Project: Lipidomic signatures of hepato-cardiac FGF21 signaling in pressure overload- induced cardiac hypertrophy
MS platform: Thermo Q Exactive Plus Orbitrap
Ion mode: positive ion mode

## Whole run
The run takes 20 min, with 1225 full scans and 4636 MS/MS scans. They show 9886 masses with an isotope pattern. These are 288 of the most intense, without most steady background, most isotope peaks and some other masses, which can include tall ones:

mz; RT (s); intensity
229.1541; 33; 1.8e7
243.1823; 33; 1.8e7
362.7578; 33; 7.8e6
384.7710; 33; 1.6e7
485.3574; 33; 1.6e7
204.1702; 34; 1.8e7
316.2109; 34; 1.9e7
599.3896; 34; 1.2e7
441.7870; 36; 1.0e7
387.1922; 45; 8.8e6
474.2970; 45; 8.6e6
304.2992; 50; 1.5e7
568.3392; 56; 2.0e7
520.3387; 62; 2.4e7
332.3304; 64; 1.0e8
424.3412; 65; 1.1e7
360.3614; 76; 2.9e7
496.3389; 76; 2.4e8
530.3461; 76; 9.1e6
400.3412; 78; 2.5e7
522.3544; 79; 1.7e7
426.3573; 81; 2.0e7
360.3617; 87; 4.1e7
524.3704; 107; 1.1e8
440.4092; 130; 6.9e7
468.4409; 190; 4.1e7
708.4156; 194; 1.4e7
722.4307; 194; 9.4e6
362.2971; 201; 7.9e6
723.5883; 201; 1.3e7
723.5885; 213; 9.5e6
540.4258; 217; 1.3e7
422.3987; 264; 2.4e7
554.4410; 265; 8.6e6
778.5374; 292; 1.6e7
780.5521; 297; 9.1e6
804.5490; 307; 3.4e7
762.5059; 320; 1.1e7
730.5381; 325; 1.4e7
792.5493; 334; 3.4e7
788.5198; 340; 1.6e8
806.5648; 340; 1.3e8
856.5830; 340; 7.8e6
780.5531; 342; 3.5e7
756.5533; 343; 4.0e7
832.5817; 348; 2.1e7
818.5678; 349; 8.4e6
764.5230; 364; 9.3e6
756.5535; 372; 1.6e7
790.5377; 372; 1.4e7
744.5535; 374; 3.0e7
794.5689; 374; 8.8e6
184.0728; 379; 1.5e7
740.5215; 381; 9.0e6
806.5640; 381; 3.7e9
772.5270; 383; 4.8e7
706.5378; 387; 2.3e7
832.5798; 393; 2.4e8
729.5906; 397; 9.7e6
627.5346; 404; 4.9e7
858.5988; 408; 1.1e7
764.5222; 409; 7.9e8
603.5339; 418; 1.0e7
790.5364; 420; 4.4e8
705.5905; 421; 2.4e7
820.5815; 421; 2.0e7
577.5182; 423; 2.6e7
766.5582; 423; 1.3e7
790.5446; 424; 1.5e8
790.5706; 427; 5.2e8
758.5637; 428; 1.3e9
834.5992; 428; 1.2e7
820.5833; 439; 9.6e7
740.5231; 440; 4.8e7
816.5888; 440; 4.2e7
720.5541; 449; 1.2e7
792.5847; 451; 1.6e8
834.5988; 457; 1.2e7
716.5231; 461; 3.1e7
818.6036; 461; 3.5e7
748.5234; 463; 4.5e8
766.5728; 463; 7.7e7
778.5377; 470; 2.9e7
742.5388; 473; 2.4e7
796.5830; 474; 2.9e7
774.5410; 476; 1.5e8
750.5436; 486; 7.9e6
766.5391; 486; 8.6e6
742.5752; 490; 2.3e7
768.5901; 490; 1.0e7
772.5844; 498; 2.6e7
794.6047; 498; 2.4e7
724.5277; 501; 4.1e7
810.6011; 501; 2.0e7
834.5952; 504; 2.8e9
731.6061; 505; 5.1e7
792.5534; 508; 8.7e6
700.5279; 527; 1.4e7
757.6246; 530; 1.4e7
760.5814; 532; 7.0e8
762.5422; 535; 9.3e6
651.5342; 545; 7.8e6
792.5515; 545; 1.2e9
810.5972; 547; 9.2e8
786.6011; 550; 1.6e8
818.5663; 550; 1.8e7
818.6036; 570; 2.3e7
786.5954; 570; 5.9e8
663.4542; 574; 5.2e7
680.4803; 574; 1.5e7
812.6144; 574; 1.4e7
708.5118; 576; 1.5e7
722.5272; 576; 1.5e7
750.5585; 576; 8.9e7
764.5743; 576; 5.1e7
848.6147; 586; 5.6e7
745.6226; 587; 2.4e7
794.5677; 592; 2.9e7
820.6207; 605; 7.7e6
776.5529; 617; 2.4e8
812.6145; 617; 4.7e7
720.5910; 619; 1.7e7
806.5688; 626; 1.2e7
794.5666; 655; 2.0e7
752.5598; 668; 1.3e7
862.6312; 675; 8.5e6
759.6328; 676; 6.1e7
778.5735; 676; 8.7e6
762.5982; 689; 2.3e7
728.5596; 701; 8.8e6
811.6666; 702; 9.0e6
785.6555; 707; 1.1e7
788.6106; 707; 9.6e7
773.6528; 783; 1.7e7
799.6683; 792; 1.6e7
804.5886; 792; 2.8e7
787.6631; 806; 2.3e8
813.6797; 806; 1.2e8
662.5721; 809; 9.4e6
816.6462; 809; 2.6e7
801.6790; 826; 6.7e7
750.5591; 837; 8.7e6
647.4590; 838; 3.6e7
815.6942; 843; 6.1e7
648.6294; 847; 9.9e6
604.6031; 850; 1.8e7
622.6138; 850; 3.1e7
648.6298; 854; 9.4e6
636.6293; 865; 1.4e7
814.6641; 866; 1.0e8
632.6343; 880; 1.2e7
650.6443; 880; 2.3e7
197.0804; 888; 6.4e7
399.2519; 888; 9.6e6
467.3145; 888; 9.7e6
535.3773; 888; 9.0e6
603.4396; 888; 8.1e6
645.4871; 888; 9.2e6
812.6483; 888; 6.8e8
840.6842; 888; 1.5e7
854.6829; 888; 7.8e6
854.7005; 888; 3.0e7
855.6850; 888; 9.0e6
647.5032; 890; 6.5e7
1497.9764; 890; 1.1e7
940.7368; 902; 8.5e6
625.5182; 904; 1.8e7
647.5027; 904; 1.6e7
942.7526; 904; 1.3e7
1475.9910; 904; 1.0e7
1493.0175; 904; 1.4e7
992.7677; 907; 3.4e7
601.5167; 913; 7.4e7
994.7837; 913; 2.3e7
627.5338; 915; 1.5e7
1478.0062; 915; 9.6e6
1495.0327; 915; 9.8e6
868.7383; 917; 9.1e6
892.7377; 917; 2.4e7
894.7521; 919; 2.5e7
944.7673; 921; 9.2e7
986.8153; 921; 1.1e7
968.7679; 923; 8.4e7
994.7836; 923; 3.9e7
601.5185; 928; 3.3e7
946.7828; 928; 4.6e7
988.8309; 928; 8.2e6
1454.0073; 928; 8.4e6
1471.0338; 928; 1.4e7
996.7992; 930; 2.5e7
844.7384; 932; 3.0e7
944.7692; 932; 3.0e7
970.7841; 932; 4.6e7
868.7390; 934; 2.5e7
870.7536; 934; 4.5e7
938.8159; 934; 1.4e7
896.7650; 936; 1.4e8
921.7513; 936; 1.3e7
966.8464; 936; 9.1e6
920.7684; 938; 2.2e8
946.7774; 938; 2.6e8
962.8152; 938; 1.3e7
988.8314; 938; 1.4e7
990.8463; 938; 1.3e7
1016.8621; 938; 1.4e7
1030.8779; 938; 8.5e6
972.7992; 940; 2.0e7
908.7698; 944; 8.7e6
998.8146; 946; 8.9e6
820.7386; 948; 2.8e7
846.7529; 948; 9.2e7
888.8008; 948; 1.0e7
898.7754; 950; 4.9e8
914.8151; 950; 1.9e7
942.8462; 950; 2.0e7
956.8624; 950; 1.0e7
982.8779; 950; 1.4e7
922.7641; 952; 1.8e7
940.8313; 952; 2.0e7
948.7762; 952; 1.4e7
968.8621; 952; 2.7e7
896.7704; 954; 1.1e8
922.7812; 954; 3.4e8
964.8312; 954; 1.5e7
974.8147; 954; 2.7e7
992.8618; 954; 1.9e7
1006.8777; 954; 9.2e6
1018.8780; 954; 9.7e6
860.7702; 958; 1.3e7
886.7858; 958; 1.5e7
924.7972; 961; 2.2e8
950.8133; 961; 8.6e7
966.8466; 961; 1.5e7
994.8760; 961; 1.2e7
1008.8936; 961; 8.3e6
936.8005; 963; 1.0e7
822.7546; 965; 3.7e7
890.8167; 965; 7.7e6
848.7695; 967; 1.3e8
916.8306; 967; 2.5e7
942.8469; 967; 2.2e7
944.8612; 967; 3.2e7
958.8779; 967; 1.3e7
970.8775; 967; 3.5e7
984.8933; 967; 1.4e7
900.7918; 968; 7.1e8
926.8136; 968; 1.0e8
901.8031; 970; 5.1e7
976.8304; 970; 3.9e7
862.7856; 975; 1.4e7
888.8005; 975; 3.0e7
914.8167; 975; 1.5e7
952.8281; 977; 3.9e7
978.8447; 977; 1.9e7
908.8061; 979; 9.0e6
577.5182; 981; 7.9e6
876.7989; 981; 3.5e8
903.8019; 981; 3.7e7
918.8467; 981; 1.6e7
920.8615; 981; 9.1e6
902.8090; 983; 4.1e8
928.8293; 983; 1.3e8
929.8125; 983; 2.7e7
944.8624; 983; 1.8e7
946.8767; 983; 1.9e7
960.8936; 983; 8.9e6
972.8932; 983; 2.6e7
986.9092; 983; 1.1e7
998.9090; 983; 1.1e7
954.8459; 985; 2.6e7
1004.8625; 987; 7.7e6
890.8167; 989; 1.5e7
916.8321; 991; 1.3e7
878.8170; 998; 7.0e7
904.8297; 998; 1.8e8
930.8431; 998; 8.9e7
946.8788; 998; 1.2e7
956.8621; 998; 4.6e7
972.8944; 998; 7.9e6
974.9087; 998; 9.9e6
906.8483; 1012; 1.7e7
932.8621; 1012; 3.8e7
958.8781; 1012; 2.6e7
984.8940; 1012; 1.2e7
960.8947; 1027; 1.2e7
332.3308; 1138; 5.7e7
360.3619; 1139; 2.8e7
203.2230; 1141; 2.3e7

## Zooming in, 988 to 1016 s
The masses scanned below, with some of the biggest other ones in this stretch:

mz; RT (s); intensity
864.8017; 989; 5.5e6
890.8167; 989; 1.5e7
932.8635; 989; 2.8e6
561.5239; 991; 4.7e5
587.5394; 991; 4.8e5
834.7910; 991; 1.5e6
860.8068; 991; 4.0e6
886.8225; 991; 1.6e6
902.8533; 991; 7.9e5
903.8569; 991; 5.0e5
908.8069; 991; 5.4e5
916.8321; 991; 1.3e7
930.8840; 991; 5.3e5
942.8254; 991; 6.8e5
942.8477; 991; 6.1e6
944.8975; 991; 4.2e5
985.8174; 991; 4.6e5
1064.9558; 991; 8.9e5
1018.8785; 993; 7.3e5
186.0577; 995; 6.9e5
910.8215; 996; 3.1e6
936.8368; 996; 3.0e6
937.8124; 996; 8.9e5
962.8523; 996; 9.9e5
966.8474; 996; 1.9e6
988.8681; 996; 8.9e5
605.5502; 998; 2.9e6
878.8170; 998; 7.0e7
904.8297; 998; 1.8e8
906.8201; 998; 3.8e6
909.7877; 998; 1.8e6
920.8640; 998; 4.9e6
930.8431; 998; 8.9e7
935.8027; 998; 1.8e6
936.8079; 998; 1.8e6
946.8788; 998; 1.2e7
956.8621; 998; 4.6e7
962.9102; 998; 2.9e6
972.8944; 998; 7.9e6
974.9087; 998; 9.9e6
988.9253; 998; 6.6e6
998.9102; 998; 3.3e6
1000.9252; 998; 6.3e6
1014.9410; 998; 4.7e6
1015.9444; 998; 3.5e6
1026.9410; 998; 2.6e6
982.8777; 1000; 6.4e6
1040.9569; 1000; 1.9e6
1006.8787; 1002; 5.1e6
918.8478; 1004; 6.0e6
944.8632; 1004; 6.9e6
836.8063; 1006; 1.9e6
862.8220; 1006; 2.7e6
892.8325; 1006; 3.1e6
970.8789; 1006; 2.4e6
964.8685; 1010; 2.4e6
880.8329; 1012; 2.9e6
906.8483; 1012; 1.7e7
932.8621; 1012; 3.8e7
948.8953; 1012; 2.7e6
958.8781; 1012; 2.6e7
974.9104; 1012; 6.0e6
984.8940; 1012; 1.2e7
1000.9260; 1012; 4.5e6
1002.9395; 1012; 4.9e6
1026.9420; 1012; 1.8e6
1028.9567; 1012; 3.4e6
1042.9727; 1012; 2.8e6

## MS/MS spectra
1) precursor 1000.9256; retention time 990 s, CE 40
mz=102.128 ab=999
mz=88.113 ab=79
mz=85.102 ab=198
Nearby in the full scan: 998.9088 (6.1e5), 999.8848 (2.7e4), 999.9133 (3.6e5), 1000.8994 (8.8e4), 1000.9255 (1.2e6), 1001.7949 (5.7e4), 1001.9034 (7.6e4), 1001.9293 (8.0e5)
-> Ion formula probably C64H122NO6+. Confidence 0.83. Likely class: Glycerolipids.
Fragment ions:
85.102 C6H13+

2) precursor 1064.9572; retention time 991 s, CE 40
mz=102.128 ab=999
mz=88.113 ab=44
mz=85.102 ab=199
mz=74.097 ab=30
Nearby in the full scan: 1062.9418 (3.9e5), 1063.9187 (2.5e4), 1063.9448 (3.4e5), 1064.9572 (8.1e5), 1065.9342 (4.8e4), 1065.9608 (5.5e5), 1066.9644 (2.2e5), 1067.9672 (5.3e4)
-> Ion formula probably C69H126NO6+. A better scan would help confirm this. Confidence 0.72.
Fragment ions:
85.102 C6H13+

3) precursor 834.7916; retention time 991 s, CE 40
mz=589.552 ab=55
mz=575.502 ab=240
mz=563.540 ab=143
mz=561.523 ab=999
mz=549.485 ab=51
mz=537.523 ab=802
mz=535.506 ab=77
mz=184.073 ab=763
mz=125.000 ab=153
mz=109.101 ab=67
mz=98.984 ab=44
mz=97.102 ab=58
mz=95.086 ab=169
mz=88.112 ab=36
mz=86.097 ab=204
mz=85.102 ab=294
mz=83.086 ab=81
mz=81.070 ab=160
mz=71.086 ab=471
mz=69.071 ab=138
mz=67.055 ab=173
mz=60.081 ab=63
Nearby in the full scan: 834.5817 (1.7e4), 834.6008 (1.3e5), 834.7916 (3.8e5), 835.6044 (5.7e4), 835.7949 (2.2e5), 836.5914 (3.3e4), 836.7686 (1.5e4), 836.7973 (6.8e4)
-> Low-mass fragments fit 109.101 C8H13+, 97.102 C7H13+, 95.086 C7H11+, 86.097 C5H12N+, 85.102 C6H13+, 83.086 C6H11+, 81.070 C6H9+, 71.086 C5H11+, 69.071 C5H9+, 67.055 C5H7+, 60.081 C3H10N+.

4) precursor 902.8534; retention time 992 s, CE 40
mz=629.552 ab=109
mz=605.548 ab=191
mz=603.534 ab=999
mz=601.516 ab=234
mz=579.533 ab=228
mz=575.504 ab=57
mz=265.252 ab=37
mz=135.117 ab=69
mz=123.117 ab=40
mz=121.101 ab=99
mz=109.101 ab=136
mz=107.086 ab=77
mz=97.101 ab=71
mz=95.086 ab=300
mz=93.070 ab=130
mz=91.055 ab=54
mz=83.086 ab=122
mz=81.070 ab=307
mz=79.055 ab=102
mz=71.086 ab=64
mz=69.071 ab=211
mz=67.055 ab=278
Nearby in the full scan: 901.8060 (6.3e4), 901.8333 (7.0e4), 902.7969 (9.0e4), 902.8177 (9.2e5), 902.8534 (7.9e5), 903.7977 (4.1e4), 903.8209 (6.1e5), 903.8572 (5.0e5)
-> Ion formula probably C58H112NO5+. The spectrum may be mixed.
Fragment ions:
67.055 C5H7+
69.071 C5H9+
71.086 C5H11+
79.055 C6H7+
81.070 C6H9+
83.086 C6H11+
91.055 C7H7+
93.070 C7H9+
95.086 C7H11+
97.101 C7H13+
107.086 C8H11+
109.101 C8H13+
121.101 C9H13+
123.117 C9H15+
135.117 C10H15+
575.504 C37H67O4+
579.533 C37H71O4+
603.534 C39H71O4+
605.548 C39H73O4+

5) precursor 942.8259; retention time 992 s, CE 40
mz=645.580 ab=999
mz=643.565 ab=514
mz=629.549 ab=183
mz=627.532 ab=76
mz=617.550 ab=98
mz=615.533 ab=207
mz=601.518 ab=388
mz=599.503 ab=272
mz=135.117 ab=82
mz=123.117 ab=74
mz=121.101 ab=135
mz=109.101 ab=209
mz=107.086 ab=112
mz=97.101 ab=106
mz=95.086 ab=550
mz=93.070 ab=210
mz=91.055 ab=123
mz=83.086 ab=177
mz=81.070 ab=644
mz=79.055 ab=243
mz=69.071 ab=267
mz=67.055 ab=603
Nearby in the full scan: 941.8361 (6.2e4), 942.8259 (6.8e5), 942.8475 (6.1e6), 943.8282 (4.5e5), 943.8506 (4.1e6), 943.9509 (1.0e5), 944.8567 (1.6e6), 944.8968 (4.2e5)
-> Low-mass fragments fit 135.117 C10H15+, 123.117 C9H15+, 121.101 C9H13+, 109.101 C8H13+, 107.086 C8H11+, 97.101 C7H13+, 95.086 C7H11+, 93.070 C7H9+, 91.055 C7H7+, 83.086 C6H11+, 81.070 C6H9+, 79.055 C6H7+, 69.071 C5H9+, 67.055 C5H7+. The spectrum may be mixed.

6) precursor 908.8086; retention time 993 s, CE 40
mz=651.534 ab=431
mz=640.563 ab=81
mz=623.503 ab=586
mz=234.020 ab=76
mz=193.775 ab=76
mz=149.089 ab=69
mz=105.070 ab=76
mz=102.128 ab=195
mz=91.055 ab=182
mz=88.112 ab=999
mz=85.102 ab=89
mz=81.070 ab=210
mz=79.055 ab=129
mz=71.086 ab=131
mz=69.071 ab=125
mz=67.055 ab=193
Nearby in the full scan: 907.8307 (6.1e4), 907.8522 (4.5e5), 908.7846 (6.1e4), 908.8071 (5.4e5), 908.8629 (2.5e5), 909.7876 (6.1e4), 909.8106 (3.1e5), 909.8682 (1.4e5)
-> Low-mass fragments fit 105.070 C8H9+, 102.128 C6H16N+, 91.055 C7H7+, 88.112 C5H14N+, 85.102 C6H13+, 81.070 C6H9+, 79.055 C6H7+, 71.086 C5H11+, 69.071 C5H9+, 67.055 C5H7+.

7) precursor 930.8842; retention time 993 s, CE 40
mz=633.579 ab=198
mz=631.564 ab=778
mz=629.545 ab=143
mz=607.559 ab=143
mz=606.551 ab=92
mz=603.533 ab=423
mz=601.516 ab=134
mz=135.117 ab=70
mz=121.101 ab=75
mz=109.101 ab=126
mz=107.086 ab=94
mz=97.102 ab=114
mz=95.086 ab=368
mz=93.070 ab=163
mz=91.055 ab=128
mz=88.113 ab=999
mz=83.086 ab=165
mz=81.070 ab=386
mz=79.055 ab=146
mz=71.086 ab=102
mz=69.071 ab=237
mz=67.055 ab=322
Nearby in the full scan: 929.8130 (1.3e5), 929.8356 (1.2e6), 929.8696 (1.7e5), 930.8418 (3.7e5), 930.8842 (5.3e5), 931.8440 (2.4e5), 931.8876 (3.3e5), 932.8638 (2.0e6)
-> Low-mass fragments fit 135.117 C10H15+, 121.101 C9H13+, 109.101 C8H13+, 107.086 C8H11+, 97.102 C7H13+, 95.086 C7H11+, 93.070 C7H9+, 91.055 C7H7+, 88.113 C5H14N+, 83.086 C6H11+, 81.070 C6H9+, 79.055 C6H7+, 71.086 C5H11+, 69.071 C5H9+, 67.055 C5H7+.

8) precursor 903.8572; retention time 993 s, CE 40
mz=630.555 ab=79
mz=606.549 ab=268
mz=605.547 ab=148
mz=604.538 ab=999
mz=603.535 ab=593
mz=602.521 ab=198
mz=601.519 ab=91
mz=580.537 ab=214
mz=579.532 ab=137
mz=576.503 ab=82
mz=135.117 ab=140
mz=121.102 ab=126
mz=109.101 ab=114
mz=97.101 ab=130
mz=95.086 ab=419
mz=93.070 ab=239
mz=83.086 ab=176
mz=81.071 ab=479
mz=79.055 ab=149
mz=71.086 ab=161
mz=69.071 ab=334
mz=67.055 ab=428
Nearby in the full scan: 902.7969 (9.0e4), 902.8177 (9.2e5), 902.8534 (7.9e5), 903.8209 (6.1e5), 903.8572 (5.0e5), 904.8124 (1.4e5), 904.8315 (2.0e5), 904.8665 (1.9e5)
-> Low-mass fragments fit 135.117 C10H15+, 121.102 C9H13+, 109.101 C8H13+, 97.101 C7H13+, 95.086 C7H11+, 93.070 C7H9+, 83.086 C6H11+, 81.071 C6H9+, 79.055 C6H7+, 71.086 C5H11+, 69.071 C5H9+, 67.055 C5H7+. The spectrum may be mixed.

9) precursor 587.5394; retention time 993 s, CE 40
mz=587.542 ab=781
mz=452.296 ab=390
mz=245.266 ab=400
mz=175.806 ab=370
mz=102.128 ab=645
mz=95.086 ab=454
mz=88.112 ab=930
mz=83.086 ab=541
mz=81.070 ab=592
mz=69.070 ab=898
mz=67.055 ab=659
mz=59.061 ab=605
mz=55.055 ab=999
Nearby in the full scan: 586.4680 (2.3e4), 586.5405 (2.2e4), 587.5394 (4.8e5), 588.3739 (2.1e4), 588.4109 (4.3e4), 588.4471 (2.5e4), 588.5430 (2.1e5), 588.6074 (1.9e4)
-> Ion formula probably C39H71O3+.
Fragment ions:
55.055 C4H7+
67.055 C5H7+
69.070 C5H9+
81.070 C6H9+
83.086 C6H11+
95.086 C7H11+
587.542 precursor

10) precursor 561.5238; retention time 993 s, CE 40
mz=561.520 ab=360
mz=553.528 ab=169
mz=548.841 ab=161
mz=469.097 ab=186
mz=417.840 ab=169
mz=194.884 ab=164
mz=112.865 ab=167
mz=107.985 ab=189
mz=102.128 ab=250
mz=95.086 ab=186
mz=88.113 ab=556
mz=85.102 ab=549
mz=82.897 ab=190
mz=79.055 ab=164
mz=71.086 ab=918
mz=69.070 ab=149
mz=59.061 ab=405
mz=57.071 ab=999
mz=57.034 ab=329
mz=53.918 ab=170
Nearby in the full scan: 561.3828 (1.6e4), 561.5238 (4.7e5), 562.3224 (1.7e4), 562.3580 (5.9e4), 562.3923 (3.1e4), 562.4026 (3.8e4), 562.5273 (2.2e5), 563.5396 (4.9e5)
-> Low-mass fragments fit 102.128 C6H16N+, 95.086 C7H11+, 88.113 C5H14N+, 85.102 C6H13+, 79.055 C6H7+, 71.086 C5H11+, 69.070 C5H9+, 59.061 C2H7N2+, 57.071 C4H9+, 57.034 C3H5O+.

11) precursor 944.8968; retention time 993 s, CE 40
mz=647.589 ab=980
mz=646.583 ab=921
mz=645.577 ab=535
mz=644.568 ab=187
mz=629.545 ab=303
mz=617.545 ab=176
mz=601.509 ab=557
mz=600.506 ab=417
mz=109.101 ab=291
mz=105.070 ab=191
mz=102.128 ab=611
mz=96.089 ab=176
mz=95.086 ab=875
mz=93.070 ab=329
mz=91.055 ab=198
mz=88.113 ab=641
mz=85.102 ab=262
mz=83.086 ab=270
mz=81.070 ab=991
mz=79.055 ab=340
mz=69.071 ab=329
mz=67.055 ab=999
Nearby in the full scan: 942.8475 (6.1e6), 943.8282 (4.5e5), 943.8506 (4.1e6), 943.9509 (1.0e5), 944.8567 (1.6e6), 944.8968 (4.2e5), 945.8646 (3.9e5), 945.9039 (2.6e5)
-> Low-mass fragments fit 109.101 C8H13+, 105.070 C8H9+, 102.128 C6H16N+, 95.086 C7H11+, 93.070 C7H9+, 91.055 C7H7+, 88.113 C5H14N+, 85.102 C6H13+, 83.086 C6H11+, 81.070 C6H9+, 79.055 C6H7+, 69.071 C5H9+, 67.055 C5H7+. The spectrum may be mixed.

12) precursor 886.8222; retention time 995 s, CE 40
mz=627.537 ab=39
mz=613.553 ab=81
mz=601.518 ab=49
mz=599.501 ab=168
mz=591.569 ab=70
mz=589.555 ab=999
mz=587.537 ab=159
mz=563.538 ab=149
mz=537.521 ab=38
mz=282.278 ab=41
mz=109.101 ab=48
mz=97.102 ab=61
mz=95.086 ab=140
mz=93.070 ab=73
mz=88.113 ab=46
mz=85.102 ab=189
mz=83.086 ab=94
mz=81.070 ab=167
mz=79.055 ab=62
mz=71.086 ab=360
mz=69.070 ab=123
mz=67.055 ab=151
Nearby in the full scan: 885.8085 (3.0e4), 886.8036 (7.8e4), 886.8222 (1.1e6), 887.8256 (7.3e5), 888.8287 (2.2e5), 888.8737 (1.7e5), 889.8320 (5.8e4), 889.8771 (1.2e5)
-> Ion formula probably C57H108NO5+.
Fragment ions:
67.055 C5H7+
69.070 C5H9+
71.086 C5H11+
79.055 C6H7+
81.070 C6H9+
83.086 C6H11+
85.102 C6H13+
93.070 C7H9+
95.086 C7H11+
97.102 C7H13+
109.101 C8H13+
563.538 C37H71O3+
589.555 C39H73O3+
601.518 C39H69O4+

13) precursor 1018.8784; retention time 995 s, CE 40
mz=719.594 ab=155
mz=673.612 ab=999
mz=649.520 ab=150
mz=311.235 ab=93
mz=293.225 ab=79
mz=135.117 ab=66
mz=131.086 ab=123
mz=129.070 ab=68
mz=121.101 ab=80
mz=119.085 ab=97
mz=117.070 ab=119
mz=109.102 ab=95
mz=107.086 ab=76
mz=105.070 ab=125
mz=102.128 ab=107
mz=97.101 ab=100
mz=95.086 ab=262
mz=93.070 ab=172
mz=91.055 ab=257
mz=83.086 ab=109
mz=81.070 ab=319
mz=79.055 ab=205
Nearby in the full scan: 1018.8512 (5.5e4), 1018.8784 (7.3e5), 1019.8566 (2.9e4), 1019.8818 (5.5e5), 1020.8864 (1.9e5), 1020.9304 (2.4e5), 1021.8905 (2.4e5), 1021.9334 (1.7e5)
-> C66H116NO6+; most likely C66H112O6 as [M+NH4]+. No structure assigned. Confidence 0.98. Likely class: Glycerolipids.
Fragment ions:
79.055 C6H7+
81.070 C6H9+
83.086 C6H11+
91.055 C7H7+
93.070 C7H9+
95.086 C7H11+
97.101 C7H13+
105.070 C8H9+
107.086 C8H11+
109.102 C8H13+
117.070 C9H9+
119.085 C9H11+
121.101 C9H13+
129.070 C10H9+
131.086 C10H11+
135.117 C10H15+
649.520 C43H69O4+
673.612 C44H81O4+

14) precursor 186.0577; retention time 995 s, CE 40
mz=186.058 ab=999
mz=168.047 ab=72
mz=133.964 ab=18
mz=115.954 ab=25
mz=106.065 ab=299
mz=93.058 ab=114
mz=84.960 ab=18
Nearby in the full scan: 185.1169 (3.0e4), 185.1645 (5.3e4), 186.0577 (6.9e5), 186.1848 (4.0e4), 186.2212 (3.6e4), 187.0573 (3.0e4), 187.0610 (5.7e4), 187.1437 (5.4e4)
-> C8H12NO2S+; most likely C8H11NO2S as [M+H]+. No structure assigned. A better scan would help confirm this. Confidence 0.75.
Fragment ions:
93.058 C6H7N+•
106.065 C7H8N+ loss of CH4O2S
186.058 precursor

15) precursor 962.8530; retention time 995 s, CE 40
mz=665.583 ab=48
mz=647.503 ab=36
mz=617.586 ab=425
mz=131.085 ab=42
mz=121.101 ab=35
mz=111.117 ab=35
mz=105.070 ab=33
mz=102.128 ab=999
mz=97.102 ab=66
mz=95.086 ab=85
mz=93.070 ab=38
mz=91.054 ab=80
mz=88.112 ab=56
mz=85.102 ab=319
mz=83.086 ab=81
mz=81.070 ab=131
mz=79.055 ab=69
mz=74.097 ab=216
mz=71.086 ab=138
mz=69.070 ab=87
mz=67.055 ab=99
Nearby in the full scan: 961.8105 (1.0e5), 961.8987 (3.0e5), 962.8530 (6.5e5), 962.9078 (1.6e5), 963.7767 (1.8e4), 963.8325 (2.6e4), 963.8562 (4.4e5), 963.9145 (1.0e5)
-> Ion formula probably C63H112NO5+. Confidence 0.68.
Fragment ions:
67.055 C5H7+
69.070 C5H9+
71.086 C5H11+
79.055 C6H7+
81.070 C6H9+
83.086 C6H11+
85.102 C6H13+
91.054 C7H7+
95.086 C7H11+
97.102 C7H13+
131.085 C10H11+
617.586 C41H77O3+

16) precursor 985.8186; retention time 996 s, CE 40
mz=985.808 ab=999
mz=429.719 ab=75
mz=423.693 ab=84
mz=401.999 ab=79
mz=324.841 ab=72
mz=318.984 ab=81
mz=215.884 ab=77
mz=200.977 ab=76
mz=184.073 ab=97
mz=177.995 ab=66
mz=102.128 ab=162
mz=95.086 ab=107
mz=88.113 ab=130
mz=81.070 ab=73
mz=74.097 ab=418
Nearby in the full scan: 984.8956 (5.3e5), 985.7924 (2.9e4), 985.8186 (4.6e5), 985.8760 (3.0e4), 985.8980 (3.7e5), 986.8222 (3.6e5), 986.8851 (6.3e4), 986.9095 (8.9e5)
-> Ion formula probably C63H110NaO6+. This ion alone may not settle the call.

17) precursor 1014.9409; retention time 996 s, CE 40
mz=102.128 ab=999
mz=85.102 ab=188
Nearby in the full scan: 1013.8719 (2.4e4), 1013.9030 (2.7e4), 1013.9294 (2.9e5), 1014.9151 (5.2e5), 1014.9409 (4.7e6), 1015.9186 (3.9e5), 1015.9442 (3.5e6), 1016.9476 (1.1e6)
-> Ion formula probably C65H124NO6+. Confidence 0.85. Likely class: Glycerolipids.
Fragment ions:
85.102 C6H13+

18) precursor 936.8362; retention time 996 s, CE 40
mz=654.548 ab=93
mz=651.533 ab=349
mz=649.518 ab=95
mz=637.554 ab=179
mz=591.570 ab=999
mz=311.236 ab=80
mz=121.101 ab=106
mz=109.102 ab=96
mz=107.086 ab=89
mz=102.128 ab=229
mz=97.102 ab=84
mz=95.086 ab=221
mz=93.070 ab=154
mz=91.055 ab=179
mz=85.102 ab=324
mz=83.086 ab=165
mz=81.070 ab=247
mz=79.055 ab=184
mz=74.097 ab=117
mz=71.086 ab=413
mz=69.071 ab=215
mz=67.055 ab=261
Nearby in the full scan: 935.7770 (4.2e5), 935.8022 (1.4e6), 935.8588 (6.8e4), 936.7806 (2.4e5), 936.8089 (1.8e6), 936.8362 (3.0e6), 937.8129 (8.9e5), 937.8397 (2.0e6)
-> Ion formula probably C61H110NO5+. Confidence 0.78.
Fragment ions:
67.055 C5H7+
69.071 C5H9+
71.086 C5H11+
79.055 C6H7+
81.070 C6H9+
83.086 C6H11+
85.102 C6H13+
91.055 C7H7+
93.070 C7H9+
95.086 C7H11+
97.102 C7H13+
107.086 C8H11+
109.102 C8H13+
121.101 C9H13+
311.236 C22H31O+
591.570 C39H75O3+
637.554 C43H73O3+
651.533 C43H71O4+
654.548 C42H72NO4+

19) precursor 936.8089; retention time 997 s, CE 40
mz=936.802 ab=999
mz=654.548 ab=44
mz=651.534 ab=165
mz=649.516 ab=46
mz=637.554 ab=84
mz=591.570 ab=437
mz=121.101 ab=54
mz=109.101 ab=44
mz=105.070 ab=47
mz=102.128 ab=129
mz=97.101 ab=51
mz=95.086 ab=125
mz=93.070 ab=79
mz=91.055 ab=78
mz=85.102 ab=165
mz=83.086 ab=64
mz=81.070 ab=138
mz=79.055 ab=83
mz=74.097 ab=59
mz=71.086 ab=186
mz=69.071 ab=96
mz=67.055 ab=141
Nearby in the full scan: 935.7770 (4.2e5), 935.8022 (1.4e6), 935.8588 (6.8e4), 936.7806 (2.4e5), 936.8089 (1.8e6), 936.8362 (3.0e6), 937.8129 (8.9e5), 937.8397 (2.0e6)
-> Ion formula probably C59H108NaO6+. The spectrum may be mixed.

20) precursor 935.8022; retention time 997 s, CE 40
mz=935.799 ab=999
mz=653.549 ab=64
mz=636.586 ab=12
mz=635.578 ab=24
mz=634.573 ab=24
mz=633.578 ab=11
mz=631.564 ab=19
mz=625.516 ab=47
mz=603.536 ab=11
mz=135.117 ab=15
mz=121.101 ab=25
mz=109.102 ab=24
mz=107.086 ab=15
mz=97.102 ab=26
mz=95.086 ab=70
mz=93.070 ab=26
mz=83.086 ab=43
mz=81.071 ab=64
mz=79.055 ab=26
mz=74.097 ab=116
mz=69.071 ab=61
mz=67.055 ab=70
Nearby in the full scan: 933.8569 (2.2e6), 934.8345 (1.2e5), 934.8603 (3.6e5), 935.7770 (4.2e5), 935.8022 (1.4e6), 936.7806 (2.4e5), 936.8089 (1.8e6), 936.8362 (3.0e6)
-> Low-mass fragments fit 135.117 C10H15+, 121.101 C9H13+, 109.102 C8H13+, 107.086 C8H11+, 97.102 C7H13+, 95.086 C7H11+, 93.070 C7H9+, 83.086 C6H11+, 81.071 C6H9+, 79.055 C6H7+, 74.097 C4H12N+, 69.071 C5H9+, 67.055 C5H7+.

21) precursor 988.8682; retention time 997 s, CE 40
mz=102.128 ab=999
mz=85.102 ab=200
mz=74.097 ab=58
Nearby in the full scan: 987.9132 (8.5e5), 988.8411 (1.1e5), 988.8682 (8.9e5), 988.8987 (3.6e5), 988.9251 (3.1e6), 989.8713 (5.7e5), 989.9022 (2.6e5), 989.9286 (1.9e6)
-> Ion formula probably C65H114NO5+. A better scan would help confirm this. Confidence 0.79. The spectrum may be mixed.
Fragment ions:
85.102 C6H13+

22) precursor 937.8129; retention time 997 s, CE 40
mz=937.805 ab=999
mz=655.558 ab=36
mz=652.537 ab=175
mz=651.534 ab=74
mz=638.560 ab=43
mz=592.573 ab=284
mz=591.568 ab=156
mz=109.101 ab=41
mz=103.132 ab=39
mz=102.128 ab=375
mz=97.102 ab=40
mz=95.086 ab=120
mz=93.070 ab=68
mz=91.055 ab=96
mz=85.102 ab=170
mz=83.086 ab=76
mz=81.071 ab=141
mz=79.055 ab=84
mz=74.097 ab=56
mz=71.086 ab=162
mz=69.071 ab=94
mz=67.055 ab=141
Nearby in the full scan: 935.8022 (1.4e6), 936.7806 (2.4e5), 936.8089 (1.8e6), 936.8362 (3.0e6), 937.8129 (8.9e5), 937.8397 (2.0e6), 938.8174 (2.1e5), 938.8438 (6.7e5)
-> Ion formula probably C59H108NaO6+. The selected precursor is its M+2 isotope peak. Confidence 0.76. The spectrum may be mixed.

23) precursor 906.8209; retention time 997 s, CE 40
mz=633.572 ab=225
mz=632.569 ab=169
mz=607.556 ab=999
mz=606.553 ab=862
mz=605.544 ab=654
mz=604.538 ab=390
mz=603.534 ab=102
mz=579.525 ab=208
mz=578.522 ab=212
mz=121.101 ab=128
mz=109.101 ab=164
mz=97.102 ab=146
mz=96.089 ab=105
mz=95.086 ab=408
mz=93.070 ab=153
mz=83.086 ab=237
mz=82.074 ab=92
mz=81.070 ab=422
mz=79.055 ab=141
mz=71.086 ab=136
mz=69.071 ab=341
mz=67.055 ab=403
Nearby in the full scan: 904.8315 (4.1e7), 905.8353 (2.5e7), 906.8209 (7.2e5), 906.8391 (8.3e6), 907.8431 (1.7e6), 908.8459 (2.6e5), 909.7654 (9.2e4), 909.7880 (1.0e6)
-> Low-mass fragments fit 121.101 C9H13+, 109.101 C8H13+, 97.102 C7H13+, 95.086 C7H11+, 93.070 C7H9+, 83.086 C6H11+, 81.070 C6H9+, 79.055 C6H7+, 71.086 C5H11+, 69.071 C5H9+, 67.055 C5H7+. The spectrum may be mixed.

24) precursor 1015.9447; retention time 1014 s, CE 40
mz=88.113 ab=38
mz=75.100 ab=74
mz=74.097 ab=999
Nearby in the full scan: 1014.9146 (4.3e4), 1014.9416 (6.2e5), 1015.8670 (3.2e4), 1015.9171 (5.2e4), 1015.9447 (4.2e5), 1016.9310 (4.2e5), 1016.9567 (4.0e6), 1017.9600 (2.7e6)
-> Ion formula probably C65H124NO6+. Confidence 0.87. Likely class: Glycerolipids. The selected precursor is its M+1 isotope peak.

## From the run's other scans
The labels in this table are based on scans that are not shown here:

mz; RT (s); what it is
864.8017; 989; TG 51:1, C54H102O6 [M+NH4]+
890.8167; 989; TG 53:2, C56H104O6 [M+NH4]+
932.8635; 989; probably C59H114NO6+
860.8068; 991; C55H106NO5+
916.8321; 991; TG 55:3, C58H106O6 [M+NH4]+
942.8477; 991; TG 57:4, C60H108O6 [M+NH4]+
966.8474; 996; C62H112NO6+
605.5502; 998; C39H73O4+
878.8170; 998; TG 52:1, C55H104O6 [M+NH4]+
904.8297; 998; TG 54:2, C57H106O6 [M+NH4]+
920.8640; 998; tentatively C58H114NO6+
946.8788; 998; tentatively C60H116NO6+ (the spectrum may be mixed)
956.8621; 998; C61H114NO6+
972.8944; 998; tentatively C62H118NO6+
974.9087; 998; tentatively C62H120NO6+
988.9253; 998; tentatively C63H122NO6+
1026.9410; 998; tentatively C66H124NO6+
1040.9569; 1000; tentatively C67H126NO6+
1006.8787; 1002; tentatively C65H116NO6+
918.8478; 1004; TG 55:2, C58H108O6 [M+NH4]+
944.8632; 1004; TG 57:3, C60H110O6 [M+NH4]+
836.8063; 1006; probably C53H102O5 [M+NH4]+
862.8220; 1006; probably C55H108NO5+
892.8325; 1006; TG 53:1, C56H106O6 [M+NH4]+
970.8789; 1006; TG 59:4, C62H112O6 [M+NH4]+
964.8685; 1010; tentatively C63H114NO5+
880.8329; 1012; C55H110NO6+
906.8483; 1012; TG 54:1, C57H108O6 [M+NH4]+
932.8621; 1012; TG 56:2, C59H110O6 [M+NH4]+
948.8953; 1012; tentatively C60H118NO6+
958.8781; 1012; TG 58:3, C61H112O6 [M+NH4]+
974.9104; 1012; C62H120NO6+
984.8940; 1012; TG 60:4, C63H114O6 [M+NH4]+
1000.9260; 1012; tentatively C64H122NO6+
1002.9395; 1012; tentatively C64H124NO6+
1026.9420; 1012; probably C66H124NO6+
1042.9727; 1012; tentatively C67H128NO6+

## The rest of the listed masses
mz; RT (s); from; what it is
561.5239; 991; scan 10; unknown
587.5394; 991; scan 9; tentatively C39H71O3+
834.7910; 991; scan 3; unknown
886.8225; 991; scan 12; tentatively C57H108NO5+
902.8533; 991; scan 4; tentatively C58H112NO5+ (the spectrum may be mixed)
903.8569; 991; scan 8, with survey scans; probably an isotope peak of 902.8533
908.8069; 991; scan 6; unknown
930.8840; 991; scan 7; unknown
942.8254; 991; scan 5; unknown
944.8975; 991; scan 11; unknown
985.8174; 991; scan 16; tentatively C63H110NaO6+
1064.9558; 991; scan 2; tentatively C69H126NO6+
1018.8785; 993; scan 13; probably C66H112O6 [M+NH4]+
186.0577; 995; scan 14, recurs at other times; probably C8H11NO2S [M+H]+ (perhaps background, or a peak's tail)
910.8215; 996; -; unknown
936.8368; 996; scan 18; tentatively C61H110NO5+
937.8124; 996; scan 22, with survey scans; probably an isotope peak of 935.8027
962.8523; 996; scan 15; tentatively C63H112NO5+
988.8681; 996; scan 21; tentatively C65H114NO5+ (the spectrum may be mixed)
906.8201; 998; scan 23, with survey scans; probably an isotope peak of 904.8297
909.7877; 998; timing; probably [M+Na]+ of the molecule that gives 904.8297 (TG 54:2)
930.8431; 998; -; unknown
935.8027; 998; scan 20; unknown
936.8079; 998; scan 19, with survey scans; probably an isotope peak of 935.8027
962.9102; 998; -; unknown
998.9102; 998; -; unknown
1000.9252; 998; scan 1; tentatively C64H122NO6+
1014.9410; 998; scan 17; tentatively C65H124NO6+
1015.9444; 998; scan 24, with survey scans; probably an isotope peak of 1014.9410
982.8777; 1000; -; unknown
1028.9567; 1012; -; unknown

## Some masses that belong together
- At 998 s, 2 masses probably come from one molecule, TG 54:2 (C57H106O6): 904.8297 [M+NH4]+ and 909.7877 [M+Na]+.